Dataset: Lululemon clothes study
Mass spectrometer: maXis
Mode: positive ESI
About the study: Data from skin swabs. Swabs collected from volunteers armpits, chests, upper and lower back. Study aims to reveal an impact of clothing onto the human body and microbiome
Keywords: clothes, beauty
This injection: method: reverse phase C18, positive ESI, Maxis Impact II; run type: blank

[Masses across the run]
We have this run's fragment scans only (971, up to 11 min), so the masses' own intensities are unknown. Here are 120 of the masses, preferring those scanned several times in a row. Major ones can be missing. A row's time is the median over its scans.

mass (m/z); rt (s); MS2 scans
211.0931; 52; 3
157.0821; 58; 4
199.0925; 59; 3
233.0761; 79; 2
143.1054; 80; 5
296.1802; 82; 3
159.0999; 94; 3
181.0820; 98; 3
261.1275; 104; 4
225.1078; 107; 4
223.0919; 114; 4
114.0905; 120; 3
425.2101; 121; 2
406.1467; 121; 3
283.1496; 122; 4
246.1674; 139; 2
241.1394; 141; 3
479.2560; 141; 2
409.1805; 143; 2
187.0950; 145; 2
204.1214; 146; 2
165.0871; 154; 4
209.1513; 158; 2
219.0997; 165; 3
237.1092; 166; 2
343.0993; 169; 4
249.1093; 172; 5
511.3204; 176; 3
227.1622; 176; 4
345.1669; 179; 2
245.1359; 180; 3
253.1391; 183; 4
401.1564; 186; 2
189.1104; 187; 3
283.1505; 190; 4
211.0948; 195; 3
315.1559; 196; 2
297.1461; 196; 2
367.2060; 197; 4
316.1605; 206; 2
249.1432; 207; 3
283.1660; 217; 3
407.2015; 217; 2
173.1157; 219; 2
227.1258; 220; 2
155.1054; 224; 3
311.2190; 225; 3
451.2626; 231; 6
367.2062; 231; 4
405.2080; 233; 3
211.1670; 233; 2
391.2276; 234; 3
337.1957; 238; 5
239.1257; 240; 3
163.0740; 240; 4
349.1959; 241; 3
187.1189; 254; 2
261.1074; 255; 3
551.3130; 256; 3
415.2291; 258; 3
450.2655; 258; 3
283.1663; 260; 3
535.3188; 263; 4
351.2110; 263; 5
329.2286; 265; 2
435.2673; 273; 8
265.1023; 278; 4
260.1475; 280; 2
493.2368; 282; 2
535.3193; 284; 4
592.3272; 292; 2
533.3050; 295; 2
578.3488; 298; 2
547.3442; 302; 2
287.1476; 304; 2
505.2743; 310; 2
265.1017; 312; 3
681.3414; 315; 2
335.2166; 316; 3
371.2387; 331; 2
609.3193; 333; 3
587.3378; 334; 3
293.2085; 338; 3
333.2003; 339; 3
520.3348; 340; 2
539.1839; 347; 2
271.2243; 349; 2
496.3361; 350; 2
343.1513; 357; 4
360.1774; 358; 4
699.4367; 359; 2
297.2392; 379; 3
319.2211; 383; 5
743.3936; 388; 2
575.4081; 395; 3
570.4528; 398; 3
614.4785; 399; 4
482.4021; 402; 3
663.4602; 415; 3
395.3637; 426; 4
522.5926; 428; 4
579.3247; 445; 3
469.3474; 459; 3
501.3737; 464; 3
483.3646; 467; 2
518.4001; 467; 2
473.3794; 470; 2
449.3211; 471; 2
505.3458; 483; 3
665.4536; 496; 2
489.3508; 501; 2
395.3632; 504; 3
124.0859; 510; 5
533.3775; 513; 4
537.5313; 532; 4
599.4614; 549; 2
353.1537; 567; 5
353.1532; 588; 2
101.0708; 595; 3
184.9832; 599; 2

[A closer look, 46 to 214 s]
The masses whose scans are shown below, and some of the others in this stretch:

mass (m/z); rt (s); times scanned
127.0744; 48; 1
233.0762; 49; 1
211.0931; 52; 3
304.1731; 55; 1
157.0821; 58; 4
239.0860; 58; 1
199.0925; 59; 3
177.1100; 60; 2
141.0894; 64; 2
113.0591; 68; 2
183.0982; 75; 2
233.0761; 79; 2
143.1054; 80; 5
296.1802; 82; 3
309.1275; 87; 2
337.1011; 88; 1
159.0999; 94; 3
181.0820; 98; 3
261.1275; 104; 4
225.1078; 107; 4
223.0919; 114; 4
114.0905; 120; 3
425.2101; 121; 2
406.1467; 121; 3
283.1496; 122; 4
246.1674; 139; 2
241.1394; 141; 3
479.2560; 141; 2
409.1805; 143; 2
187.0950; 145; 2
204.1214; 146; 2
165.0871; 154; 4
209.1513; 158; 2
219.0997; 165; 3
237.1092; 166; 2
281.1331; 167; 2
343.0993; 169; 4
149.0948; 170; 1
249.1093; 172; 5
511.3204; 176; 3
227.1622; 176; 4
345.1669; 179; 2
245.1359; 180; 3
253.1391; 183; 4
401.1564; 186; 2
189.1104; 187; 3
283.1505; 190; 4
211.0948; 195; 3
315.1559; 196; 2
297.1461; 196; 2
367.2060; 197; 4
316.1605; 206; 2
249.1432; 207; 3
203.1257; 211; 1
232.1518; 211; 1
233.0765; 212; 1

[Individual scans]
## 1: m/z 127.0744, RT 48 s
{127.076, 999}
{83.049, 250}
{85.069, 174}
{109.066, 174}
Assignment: Likely formula C7H10O2 ([M+H]+, ion C7H11O2+). (p = 0.76).
Fragment ions:
  83.049: C5H7O+ loss of C2H4O
  109.066: C7H9O+ loss of H2O
  127.076: C7H11O2+ (precursor)
Possible structures for C7H10O2 [M+H]+ (probability):
  1-hydroxy-5-methylhexa-1,4-dien-3-one, CC(C)=CC(=O)C=CO: 14%
  1,6-Dioxaspiro[4.4]non-3-ene, C1=CC2(CCCO2)OC1: 5%
  2,4-dimethyl-1,3-dioxepine, CC1=CC=COC(C)O1: 5%
  none of these: 76%

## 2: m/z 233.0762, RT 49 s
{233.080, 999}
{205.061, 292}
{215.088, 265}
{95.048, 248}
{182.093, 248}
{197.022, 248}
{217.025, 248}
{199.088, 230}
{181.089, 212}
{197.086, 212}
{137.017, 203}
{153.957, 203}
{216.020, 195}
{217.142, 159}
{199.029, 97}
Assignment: Best ion formula, uncertain: C11H14NaO4+. Another ion of the same compound would help confirm this. Much of the strong signal is not assigned to this ion.

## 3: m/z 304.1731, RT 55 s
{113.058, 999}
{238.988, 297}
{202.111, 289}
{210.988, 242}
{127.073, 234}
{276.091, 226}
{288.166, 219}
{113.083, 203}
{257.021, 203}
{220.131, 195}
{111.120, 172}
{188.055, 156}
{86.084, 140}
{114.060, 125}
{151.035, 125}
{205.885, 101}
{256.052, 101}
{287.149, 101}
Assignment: Best ion formula, uncertain: C14H26NO6+. A better scan would help confirm this.

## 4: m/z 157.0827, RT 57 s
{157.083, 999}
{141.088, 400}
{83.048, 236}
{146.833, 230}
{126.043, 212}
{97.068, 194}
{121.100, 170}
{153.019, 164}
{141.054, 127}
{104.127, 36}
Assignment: Best ion formula, uncertain: C6H14NaO3+. A better scan would help confirm this.

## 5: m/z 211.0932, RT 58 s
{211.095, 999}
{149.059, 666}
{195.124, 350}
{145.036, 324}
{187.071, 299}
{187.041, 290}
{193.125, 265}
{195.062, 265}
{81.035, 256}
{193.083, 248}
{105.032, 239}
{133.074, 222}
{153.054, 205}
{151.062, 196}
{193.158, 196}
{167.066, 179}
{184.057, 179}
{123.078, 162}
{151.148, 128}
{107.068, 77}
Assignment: Best ion formula, uncertain: C9H16NaO4+. Another ion of the same compound would help confirm this.

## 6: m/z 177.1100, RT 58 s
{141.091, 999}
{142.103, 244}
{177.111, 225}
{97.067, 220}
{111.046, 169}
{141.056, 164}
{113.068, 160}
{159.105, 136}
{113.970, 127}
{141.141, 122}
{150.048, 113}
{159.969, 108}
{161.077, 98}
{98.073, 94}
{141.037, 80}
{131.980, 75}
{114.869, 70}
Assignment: Best ion formula, uncertain: C8H17O4+. A better scan would help confirm this. Much of the strong signal is not assigned to this ion.

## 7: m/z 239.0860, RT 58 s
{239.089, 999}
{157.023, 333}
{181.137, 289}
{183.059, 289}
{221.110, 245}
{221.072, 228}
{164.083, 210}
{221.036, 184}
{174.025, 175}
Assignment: Best ion formula, uncertain: C10H16NaO5+. Another ion of the same compound would help confirm this.

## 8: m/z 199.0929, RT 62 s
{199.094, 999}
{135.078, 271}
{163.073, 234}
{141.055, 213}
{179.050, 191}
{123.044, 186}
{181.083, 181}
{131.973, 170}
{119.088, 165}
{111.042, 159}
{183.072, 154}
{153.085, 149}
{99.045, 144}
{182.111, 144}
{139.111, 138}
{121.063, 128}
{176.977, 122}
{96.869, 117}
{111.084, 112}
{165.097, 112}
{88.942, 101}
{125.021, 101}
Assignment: The ion is C8H16NaO4+. Another ion of the same compound would help confirm this.

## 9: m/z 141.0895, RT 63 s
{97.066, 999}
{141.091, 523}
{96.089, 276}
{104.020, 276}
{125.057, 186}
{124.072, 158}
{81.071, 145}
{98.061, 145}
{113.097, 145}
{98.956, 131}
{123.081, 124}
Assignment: The ion is C8H13O2+. A better scan would help confirm this. (p = 0.96).
Fragment ions:
  81.071: C6H9+ loss of C2H4O2
  97.066: C6H9O+ loss of C2H4O
  113.097: C7H13O+ loss of CO
  123.081: C8H11O+ loss of H2O
  141.091: C8H13O2+ (precursor)

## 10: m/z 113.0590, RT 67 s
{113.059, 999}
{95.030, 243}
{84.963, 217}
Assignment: Best ion formula, uncertain: C6H9O2+. A better scan would help confirm this.

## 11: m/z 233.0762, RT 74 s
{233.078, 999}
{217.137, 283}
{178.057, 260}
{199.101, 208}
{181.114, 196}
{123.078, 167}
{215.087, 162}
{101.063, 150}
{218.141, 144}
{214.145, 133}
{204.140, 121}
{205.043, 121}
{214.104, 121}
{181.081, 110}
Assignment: Best ion formula, uncertain: C11H14NaO4+. A better scan would help confirm this. Much of the strong signal is not assigned to this ion.

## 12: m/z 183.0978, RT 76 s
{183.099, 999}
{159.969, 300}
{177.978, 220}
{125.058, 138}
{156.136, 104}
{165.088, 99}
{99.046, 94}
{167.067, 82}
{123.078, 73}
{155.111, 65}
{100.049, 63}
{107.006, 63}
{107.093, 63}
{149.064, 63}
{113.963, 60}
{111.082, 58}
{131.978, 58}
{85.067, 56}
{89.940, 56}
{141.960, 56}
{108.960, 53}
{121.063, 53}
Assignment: Likely inorganic or metal-containing ion. A better scan would help confirm this. (p = 0.76)

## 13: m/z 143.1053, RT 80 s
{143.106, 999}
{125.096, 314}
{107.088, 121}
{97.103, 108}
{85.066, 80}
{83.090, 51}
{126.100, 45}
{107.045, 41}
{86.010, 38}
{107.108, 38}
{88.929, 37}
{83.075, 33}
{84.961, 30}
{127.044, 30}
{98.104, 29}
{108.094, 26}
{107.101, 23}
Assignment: Likely formula C8H14O2 ([M+H]+, ion C8H15O2+). (p = 0.92). Class: Lactones. A better scan would help confirm this.
Fragment ions:
  85.066: C5H9O+ loss of C3H6O
  97.103: C7H13+ loss of CH2O2
  125.096: C8H13O+ loss of H2O
  143.106: C8H15O2+ (precursor)
Possible structures for C8H14O2 [M+H]+ (probability):
  CCCC1CCCC(=O)O1: 34%
  gamma-Octanolactone, CCCCC1CCC(=O)O1: 11%
  none of these: 55%

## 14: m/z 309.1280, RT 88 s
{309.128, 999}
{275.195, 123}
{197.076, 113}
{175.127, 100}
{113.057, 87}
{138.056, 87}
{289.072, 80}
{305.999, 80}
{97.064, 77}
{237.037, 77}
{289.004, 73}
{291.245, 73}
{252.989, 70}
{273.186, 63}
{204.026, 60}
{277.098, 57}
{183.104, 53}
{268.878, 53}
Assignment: Best ion formula, uncertain: C14H22NaO6+. Another ion of the same compound would help confirm this.

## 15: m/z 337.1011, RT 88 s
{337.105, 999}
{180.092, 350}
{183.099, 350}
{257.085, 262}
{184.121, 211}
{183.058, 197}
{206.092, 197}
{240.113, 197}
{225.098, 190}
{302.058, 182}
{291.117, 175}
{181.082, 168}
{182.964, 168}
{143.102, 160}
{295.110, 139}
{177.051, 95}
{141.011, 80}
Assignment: Best ion formula, uncertain: C18H18NaO5+. Another ion of the same compound would help confirm this.

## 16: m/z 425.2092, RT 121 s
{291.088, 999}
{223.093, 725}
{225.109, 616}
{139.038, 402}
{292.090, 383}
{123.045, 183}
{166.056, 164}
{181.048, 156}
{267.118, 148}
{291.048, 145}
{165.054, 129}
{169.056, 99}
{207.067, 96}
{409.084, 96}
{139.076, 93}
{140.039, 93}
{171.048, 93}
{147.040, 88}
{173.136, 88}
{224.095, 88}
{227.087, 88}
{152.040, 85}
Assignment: Best ion formula, uncertain: C20H32NaO8+. The selected precursor is its M+2 isotope peak. (p = 0.53)

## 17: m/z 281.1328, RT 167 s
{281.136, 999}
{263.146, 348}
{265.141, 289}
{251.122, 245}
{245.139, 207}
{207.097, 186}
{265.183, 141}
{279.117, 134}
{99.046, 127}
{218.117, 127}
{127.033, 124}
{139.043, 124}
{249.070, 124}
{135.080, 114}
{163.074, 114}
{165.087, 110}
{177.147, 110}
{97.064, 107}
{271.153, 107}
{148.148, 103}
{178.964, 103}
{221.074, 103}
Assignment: Neutral losses: CH2O to 251.122. By mass alone: 99.046 C5H7O2+.

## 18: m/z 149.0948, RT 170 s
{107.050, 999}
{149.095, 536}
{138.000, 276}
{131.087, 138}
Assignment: Likely formula C10H12O ([M+H]+, ion C10H13O+). (p = 0.84).
Fragment ions:
  107.050: C7H7O+ loss of C3H6
  131.087: C10H11+ loss of H2O
  149.095: C10H13O+ (precursor)
Possible structures for C10H12O [M+H]+ (probability):
  1-but-1-enyl-7-oxabicyclo[4.1.0]hepta-2,4-diene, CCC=CC12C=CC=CC1O2: 8%
  Cuminaldehyde, CC(C)c1ccc(C=O)cc1: 3%
  none of these: 89%

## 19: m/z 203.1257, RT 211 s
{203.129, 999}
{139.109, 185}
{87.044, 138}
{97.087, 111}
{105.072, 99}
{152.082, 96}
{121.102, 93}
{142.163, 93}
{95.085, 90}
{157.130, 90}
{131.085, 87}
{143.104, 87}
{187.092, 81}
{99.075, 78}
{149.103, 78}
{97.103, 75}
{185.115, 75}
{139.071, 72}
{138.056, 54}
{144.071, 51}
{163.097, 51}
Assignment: The ion is C10H19O4+. A better scan would help confirm this.

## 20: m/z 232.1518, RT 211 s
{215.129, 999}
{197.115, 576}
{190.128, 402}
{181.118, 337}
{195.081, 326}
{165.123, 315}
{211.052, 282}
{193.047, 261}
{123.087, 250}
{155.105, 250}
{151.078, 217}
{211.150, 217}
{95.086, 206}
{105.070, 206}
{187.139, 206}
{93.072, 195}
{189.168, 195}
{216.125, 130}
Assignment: Best ion formula, uncertain: C11H22NO4+. A better scan would help confirm this. Much of the strong signal is not assigned to this ion.

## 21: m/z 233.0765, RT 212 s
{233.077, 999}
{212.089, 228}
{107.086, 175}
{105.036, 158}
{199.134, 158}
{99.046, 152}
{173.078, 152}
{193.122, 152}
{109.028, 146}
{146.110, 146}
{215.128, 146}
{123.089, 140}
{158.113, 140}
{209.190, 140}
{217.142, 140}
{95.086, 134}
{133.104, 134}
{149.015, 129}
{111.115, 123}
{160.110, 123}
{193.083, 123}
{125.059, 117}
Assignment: Best ion formula, uncertain: C11H14NaO4+. Another ion of the same compound would help confirm this.

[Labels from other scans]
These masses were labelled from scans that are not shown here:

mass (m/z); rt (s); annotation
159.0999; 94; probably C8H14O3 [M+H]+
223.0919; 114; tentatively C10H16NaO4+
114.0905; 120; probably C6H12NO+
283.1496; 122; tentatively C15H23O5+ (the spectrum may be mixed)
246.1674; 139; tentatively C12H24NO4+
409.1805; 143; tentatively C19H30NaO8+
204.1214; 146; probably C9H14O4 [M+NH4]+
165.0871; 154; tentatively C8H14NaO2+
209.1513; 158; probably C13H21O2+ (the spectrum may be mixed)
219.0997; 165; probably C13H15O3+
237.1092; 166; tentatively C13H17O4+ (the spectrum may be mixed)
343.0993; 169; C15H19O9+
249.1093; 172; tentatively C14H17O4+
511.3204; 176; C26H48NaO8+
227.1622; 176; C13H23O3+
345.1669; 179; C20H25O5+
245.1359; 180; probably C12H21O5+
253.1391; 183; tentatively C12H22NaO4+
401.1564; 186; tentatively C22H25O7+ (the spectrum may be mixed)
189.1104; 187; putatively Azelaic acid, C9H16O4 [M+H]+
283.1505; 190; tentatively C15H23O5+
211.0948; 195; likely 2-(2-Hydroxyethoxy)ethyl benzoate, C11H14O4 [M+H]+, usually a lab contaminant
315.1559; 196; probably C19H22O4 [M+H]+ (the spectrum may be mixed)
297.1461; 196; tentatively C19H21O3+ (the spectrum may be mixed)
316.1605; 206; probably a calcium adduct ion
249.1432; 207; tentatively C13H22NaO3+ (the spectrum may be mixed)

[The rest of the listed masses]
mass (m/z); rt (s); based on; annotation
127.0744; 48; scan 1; probably C7H10O2 [M+H]+
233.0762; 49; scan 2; tentatively C11H14NaO4+ (the spectrum may be mixed)
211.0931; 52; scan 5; tentatively C9H16NaO4+
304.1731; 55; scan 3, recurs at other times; tentatively C14H26NO6+ (perhaps background, or a peak's tail)
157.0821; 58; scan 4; tentatively C6H14NaO3+
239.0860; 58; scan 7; tentatively C10H16NaO5+
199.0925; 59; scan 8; probably C8H16NaO4+
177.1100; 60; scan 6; tentatively C8H17O4+ (the spectrum may be mixed)
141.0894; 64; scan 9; probably C8H13O2+
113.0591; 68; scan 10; tentatively C6H9O2+
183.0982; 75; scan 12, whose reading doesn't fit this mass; not assigned
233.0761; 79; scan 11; tentatively C11H14NaO4+ (the spectrum may be mixed)
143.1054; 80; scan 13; probably C8H14O2 [M+H]+
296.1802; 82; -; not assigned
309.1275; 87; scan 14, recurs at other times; tentatively C14H22NaO6+ (perhaps background, or a peak's tail)
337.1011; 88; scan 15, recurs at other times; tentatively C18H18NaO5+ (perhaps background, or a peak's tail)
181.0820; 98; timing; probably [M+Na]+ of the molecule that gives 159.0999 (C8H14O3)
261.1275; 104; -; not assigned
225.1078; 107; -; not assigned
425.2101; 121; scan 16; perhaps an isotope peak of C20H32NaO8+
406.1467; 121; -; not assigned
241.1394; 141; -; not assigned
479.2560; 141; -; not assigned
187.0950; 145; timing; probably [M+H]+ of the molecule that gives 204.1214 (C9H14O4)
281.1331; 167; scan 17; not assigned
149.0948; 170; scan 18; probably C10H12O [M+H]+
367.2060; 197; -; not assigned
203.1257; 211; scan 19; probably C10H19O4+
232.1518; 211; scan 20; tentatively C11H22NO4+ (the spectrum may be mixed)
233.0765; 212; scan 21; tentatively C11H14NaO4+

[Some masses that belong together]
- At 94 s, 2 masses probably come from one molecule, C8H14O3: 159.0999 [M+H]+ and 181.0820 [M+Na]+.
- At 146 s, 2 masses probably come from one molecule, C9H14O4: 204.1214 [M+NH4]+ and 187.0950 [M+H]+.